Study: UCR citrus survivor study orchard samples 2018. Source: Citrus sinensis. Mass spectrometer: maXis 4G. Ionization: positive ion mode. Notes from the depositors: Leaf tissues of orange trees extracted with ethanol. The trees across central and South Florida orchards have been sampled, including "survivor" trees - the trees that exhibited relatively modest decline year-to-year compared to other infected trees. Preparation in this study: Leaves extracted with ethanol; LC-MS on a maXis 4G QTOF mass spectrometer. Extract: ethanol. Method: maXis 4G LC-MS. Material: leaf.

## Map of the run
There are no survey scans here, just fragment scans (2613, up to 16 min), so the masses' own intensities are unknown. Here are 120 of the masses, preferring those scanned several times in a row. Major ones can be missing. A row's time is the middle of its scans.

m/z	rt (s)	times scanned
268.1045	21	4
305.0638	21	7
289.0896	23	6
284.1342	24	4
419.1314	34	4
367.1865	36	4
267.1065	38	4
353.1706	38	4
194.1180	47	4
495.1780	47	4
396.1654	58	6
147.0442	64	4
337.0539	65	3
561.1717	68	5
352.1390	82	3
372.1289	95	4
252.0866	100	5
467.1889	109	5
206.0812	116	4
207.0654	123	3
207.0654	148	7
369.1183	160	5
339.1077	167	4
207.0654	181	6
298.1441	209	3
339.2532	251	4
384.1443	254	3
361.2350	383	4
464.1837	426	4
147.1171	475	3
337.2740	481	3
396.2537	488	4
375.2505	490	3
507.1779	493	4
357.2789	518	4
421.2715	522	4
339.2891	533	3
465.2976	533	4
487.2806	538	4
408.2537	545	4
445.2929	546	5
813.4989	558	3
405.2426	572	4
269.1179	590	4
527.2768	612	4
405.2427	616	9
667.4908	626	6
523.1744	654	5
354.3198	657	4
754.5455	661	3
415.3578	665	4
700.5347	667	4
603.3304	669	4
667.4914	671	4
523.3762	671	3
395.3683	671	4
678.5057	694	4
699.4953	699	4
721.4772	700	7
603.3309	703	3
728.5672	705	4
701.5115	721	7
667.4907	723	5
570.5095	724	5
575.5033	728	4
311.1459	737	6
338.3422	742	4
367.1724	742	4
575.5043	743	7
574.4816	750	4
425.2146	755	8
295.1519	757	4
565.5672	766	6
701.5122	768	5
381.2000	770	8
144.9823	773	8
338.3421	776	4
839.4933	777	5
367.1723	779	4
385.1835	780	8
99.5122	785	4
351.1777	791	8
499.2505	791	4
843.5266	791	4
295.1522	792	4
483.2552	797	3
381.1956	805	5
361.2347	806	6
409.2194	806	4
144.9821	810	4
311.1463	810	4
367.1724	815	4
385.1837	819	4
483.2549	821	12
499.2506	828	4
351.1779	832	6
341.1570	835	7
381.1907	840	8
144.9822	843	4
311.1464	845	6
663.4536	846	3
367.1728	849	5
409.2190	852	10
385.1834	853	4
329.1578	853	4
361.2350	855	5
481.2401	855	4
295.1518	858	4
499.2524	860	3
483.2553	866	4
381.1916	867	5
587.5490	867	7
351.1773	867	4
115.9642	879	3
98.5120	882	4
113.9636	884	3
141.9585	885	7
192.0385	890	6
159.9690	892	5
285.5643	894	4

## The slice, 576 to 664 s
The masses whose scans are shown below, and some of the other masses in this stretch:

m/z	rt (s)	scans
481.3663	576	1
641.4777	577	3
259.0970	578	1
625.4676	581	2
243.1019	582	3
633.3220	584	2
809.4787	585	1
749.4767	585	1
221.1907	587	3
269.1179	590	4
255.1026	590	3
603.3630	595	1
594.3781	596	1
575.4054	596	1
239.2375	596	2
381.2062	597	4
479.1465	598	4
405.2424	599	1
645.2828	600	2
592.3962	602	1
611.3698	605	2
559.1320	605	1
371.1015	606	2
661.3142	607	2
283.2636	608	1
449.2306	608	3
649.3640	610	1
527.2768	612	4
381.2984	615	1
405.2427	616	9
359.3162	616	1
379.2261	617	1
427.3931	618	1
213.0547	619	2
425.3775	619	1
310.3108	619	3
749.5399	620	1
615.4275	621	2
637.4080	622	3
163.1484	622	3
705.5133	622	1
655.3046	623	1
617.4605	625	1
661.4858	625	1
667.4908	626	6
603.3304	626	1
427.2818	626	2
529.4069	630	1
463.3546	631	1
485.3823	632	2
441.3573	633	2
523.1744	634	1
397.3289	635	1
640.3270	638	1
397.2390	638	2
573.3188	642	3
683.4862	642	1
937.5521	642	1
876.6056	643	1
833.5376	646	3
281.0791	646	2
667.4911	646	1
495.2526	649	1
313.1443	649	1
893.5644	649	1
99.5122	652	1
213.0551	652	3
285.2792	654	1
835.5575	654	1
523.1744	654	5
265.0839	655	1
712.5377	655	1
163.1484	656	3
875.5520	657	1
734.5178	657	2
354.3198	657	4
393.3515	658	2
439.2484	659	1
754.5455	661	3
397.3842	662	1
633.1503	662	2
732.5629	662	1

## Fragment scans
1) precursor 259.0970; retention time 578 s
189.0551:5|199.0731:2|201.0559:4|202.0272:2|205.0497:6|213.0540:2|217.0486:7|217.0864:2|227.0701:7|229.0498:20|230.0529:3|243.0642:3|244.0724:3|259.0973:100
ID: Ion C15H15O4+, likely [M+H]+ of C15H14O4; structure open. Likely class: Coumarins and derivatives.
Ranked candidates for C15H14O4 [M+H]+: Xanthoxyletin, COc1c2c(cc3oc(=O)ccc13)OC(C)(C)C=C2 (24%); 5-Methoxyseselin, COc1cc2c(c3oc(=O)ccc13)C=CC(C)(C)O2 (7%); none of these (69%)
Annotated peaks: 189.0551 = C11H9O3+; 205.0497 = C11H9O4+; 213.0540 = C13H9O3+; 217.0486 = C12H9O4+; 217.0864 = C13H13O3+; 227.0701 = C14H11O3+; 229.0498 = C13H9O4+; 243.0642 = C14H11O4+; 244.0724 = C14H12O4+•; 259.0973 = C15H15O4+ precursor

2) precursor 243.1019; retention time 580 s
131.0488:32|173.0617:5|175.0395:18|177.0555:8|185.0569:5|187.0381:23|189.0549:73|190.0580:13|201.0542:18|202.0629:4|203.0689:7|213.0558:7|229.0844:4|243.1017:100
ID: Ion formula C15H15O3+; adduct and structure open. Likely class: Coumarins and derivatives.
Annotated peaks: 131.0488 = C9H7O+; 175.0395 = C10H7O3+; 177.0555 = C10H9O3+; 187.0381 = C11H7O3+; 189.0549 = C11H9O3+; 201.0542 = C12H9O3+; 213.0558 = C13H9O3+; 243.1017 = C15H15O3+ precursor

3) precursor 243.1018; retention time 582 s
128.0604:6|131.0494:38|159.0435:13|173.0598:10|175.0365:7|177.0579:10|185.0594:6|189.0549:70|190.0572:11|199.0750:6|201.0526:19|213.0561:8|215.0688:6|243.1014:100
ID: Ion formula C15H15O3+; adduct and structure open. Likely class: Coumarins and derivatives.
Annotated peaks: 131.0494 = C9H7O+; 159.0435 = C10H7O2+; 173.0598 = C11H9O2+; 185.0594 = C12H9O2+; 189.0549 = C11H9O3+; 199.0750 = C13H11O2+; 243.1014 = C15H15O3+ precursor

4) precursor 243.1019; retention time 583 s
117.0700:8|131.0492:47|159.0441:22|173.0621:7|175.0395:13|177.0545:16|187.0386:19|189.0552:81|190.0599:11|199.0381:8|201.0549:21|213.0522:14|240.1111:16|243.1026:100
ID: Ion formula C15H15O3+; adduct and structure open. Likely class: Coumarins and derivatives.
Annotated peaks: 117.0700 = C9H9+; 131.0492 = C9H7O+; 159.0441 = C10H7O2+; 175.0395 = C10H7O3+; 177.0545 = C10H9O3+; 187.0386 = C11H7O3+; 189.0552 = C11H9O3+; 199.0381 = C12H7O3+; 201.0549 = C12H9O3+; 243.1026 = C15H15O3+ precursor

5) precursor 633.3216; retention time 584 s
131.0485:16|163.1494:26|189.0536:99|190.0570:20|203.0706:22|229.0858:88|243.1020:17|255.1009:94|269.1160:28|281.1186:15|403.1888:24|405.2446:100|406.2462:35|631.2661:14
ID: Not annotated.

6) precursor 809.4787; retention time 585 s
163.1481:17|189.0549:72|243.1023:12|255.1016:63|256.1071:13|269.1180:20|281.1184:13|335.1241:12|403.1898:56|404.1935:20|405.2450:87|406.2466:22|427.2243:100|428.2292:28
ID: The ion at 405.2450 would be the monomer if this is a proton-bound dimer. Low-mass fragments fit 163.1481 C12H19+.

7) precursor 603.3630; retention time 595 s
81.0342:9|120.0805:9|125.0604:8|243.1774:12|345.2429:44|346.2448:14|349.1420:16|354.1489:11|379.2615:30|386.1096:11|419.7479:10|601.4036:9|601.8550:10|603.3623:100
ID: Low-mass fragments fit 125.0604 C7H9O2+, 120.0805 C8H10N+, 81.0342 C5H5O+. Commonly read as 120.0805 (phenylalanine immonium), though other structures fit.

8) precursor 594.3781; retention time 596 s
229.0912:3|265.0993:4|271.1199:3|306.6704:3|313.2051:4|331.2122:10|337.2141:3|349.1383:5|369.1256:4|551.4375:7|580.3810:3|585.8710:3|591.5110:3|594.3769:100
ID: No confident match or formula.

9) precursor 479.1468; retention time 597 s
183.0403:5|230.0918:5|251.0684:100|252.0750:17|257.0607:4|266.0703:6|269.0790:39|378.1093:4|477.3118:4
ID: Ion formula C28H24NaO6+; adduct and structure open.
Annotated peaks: 251.0684 = C14H12NaO3+; 252.0750 = C14H13NaO3+•; 269.0790 = C14H14NaO4+

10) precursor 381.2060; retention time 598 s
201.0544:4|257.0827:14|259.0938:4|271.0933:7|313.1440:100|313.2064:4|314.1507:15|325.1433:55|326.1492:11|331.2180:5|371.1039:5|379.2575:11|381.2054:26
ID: Ion C24H29O4+, likely [M+H]+ of C24H28O4; structure open.
Annotated peaks: 201.0544 = C12H9O3+; 313.1440 = C19H21O4+; 314.1507 = C19H22O4+•; 325.1433 = C20H21O4+; 381.2054 = C24H29O4+ precursor

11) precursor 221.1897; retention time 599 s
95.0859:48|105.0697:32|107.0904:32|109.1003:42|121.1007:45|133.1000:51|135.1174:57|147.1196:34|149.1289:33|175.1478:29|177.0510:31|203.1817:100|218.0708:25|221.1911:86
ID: Ion formula C15H25O+; adduct and structure open.

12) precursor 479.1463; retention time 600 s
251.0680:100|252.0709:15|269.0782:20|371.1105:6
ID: Ion formula C28H24NaO6+; adduct and structure open. Likely class: Coumarins and derivatives.
Annotated peaks: 251.0680 = C14H12NaO3+; 269.0782 = C14H14NaO4+

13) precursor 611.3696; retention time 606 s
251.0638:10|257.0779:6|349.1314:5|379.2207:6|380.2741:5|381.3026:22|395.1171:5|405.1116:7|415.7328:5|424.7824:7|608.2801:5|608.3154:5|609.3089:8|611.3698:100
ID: Unknown.

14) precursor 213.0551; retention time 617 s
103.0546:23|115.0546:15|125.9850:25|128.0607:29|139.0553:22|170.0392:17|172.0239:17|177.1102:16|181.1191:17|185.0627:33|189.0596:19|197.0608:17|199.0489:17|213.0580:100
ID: Losses from the precursor: C2H2O3 to 139.0553. Low-mass fragments fit 115.0546 C9H7+, 103.0546 C8H7+.

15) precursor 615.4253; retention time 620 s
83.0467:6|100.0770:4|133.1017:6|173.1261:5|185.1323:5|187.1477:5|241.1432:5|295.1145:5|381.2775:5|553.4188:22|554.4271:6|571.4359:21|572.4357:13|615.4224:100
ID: Ion formula probably C37H59O7+. This scan alone may not settle the call.

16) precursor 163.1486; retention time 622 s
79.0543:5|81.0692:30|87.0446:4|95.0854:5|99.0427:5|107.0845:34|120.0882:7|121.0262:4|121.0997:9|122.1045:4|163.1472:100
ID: Ion formula C12H19+; adduct and structure open. This scan alone may not settle the call.

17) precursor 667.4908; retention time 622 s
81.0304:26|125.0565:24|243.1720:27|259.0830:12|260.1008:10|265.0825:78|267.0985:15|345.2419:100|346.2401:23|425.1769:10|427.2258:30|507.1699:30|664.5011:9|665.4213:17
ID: Ion formula probably C40H68NaO6+.
Annotated peaks: 81.0304 = C3H6NaO+; 125.0565 = C5H10NaO2+; 243.1720 = C15H24NaO+; 267.0985 = C15H16NaO3+; 345.2419 = C22H33O3+

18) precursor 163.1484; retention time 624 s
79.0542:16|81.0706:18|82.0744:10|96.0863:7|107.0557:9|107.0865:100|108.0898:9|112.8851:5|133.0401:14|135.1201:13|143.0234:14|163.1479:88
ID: Ion formula C12H19+; adduct and structure open. This scan alone may not settle the call.

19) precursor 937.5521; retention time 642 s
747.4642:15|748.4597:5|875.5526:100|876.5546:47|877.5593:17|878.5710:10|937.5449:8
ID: Ion formula probably C48H82NaO16+.
Ranked candidates for C48H82O16 [M+Na]+: COC1CCC(OC2(C)C(O)C(C)C(O)(C(C)C(=O)O)OC2C(C)C2CC(OC)C(C)C3(CCC(C)(C4CCC(C)(C5CCC(C6OC(C)(O)C(C)C(OC)C6C)O5)O4)O3)O2)OC1C (19%); COC1CCC(OC2CC(C)(C3CCC(C4OC(C)(O)C(C)CC4C)O3)OC2C2(C)CC(C)C3(OC(CC4OC(O)(C(C)C(=O)O)C(C)C(OC)C4OC)CC(OC)C3C)O2)OC1C (7%); none of these (74%)
Annotated peaks: 875.5526 = C47H80NaO13+; 937.5449 = C48H82NaO16+ precursor

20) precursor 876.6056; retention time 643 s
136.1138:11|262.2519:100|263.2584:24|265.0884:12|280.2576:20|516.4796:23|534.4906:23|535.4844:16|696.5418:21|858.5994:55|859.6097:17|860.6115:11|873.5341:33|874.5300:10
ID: Losses from the precursor: C6H12O6 to 696.5418.

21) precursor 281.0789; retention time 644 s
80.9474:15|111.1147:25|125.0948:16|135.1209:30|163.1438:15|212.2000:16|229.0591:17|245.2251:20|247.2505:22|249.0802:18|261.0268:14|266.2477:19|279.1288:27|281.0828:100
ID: Not annotated.

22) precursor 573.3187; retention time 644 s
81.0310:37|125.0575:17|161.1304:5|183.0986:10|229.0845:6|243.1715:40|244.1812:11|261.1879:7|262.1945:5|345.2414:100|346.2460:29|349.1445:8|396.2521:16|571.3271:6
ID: Ion formula probably C34H46NaO6+.
Annotated peaks: 81.0310 = C3H6NaO+; 125.0575 = C5H10NaO2+; 183.0986 = C8H16NaO3+; 243.1715 = C15H24NaO+; 244.1812 = C17H24O+•; 349.1445 = C22H21O4+; 396.2521 = C22H36O6+•

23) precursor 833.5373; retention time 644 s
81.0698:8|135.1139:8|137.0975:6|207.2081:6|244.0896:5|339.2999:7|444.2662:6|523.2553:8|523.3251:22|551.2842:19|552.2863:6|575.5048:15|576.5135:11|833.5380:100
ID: Low-mass fragments fit 81.0698 C6H9+.

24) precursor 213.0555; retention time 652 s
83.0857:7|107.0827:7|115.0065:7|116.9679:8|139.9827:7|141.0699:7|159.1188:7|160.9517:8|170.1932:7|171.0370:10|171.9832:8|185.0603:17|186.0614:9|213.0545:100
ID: Ion formula probably C13H9O3+. This scan alone may not settle the call.

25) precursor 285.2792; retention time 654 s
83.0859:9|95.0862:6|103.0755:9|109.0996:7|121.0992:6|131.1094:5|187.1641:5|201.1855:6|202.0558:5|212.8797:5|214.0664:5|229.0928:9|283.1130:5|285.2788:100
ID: Ion formula C18H37O2+; adduct and structure open.

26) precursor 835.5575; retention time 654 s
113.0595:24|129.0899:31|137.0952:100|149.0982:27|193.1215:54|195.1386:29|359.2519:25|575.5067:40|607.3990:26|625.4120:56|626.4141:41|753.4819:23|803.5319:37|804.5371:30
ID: Ion formula probably C47H79O12+. This scan alone may not settle the call.
Annotated peaks: 113.0595 = C6H9O2+; 137.0952 = C9H13O+; 193.1215 = C12H17O2+; 195.1386 = C12H19O2+; 625.4120 = C31H61O12+; 626.4141 = C38H58O7+•; 753.4819 = C41H69O12+; 803.5319 = C46H75O11+; 804.5371 = C46H76O11+•

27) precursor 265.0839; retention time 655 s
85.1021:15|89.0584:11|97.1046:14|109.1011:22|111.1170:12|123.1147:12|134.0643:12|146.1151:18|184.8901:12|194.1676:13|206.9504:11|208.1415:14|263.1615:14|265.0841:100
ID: Ion formula probably C15H14NaO3+.

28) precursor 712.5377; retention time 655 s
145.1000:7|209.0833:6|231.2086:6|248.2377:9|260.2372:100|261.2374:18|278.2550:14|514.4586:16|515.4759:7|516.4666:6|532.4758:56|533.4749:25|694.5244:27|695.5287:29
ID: Tentatively the lipid HexCer 34:3;O3 (C40H73NO9, [M+H]+).
Annotated peaks: 248.2377 = C17H30N+; 260.2372 = C18H30N+; 533.4749 = C31H65O6+; 694.5244 = C40H72NO8+; 695.5287 = C40H73NO8+•

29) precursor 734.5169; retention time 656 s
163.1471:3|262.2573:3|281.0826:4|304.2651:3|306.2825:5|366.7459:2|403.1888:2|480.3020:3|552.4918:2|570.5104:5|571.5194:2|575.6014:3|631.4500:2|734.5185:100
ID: Comes out with scan 28, and together they fit one molecule, C40H73NO9, as [M+H]+ there and [M+Na]+ here. The ion is then C40H73NNaO9+.

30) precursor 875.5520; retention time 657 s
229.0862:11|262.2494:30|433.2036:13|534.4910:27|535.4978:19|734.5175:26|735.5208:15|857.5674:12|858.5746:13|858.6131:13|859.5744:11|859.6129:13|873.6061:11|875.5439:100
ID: Unassigned.

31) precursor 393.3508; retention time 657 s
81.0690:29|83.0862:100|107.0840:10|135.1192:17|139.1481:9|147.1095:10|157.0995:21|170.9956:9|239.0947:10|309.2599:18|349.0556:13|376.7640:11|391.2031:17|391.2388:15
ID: Low-mass fragments fit 139.1481 C10H19+, 83.0862 C6H11+, 81.0690 C6H9+.

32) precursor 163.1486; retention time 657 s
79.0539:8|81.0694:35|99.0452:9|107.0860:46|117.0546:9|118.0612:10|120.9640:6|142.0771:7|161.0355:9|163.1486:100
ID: Ion formula C12H19+; adduct and structure open. This scan alone may not settle the call.
Annotated peaks: 79.0539 = C6H7+; 81.0694 = C6H9+; 107.0860 = C8H11+; 163.1486 = C12H19+ precursor

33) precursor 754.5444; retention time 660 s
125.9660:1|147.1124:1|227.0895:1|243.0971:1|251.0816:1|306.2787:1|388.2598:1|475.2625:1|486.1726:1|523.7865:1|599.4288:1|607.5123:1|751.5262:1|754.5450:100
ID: Ion formula probably C40H77NNaO10+. This scan alone may not settle the call.

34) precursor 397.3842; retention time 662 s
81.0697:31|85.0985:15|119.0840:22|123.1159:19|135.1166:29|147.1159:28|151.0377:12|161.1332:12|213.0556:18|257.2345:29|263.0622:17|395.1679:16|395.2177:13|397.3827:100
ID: Ion formula probably C29H49+. This scan alone may not settle the call.

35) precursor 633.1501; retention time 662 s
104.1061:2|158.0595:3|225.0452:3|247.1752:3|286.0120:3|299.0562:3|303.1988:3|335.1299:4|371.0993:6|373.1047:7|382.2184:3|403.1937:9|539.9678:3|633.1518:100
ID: Low-mass fragments fit 104.1061 C5H14NO+. Commonly read as 104.1061 (choline), though other structures fit.

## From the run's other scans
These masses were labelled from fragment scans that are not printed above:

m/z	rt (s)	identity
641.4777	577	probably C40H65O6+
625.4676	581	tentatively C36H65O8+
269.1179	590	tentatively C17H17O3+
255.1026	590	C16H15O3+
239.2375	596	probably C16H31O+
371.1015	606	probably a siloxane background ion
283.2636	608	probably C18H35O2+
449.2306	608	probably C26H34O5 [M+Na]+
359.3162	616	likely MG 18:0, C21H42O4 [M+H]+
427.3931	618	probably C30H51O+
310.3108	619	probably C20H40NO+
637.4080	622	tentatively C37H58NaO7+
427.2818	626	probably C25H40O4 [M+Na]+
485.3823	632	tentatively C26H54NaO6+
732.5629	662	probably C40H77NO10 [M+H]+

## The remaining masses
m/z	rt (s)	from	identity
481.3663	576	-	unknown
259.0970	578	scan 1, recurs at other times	probably C15H14O4 [M+H]+ (perhaps background, or a peak's tail)
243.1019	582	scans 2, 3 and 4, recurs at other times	C15H15O3+ (perhaps background, or a peak's tail)
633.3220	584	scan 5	unknown
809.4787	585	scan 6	unknown
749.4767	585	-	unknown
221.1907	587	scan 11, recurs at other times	probably C15H25O+ (perhaps background, or a peak's tail)
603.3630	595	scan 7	unknown
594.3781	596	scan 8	unknown
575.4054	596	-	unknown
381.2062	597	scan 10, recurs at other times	probably C24H28O4 [M+H]+ (perhaps background, or a peak's tail)
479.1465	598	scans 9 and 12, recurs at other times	C28H24NaO6+ (perhaps background, or a peak's tail)
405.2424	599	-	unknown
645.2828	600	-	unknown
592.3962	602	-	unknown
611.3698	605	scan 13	unknown
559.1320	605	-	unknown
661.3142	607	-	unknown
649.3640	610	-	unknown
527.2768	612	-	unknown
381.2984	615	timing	probably [M+Na]+ of the molecule that gives 359.3162 (likely MG 18:0)
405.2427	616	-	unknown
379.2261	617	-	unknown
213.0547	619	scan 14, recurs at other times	unknown (perhaps background, or a peak's tail)
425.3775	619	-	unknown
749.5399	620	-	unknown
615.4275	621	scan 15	tentatively C37H59O7+
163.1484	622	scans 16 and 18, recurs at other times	probably C12H19+ (perhaps background, or a peak's tail)
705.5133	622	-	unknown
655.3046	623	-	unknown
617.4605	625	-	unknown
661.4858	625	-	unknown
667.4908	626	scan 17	tentatively C40H68NaO6+
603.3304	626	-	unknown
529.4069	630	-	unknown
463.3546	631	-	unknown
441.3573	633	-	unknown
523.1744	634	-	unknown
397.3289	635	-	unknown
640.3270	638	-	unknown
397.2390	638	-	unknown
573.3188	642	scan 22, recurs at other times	tentatively C34H46NaO6+ (perhaps background, or a peak's tail)
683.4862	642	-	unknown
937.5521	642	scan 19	tentatively C48H82NaO16+
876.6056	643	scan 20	unknown
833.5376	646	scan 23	unknown
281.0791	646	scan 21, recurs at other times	unknown (perhaps background, or a peak's tail)
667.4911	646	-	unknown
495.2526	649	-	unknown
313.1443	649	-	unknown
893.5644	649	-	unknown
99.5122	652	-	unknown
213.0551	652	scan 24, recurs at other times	tentatively C13H9O3+ (perhaps background, or a peak's tail)
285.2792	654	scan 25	probably C18H37O2+
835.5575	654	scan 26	tentatively C47H79O12+
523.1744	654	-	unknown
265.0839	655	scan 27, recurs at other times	tentatively C15H14NaO3+ (perhaps background, or a peak's tail)
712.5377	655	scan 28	tentatively HexCer 34:3;O3, C40H73NO9 [M+H]+
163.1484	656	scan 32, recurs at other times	probably C12H19+ (perhaps background, or a peak's tail)
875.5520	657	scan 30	unknown
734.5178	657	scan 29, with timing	probably [M+Na]+ of the molecule that gives 712.5377 (tentatively HexCer 34:3;O3)
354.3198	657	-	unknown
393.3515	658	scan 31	unknown
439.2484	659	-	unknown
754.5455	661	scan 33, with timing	probably [M+Na]+ of the molecule that gives 732.5629 (C40H77NO10)
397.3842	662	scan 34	tentatively C29H49+
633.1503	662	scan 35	unknown

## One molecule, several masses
- At 616 s, 2 masses probably come from one molecule, likely MG 18:0 (C21H42O4): 359.3162 [M+H]+ and 381.2984 [M+Na]+.
- At 655 s, 2 masses probably come from one molecule, tentatively HexCer 34:3;O3 (C40H73NO9): 712.5377 [M+H]+ and 734.5178 [M+Na]+.
- At 662 s, 2 masses probably come from one molecule, C40H77NO10: 732.5629 [M+H]+ and 754.5455 [M+Na]+.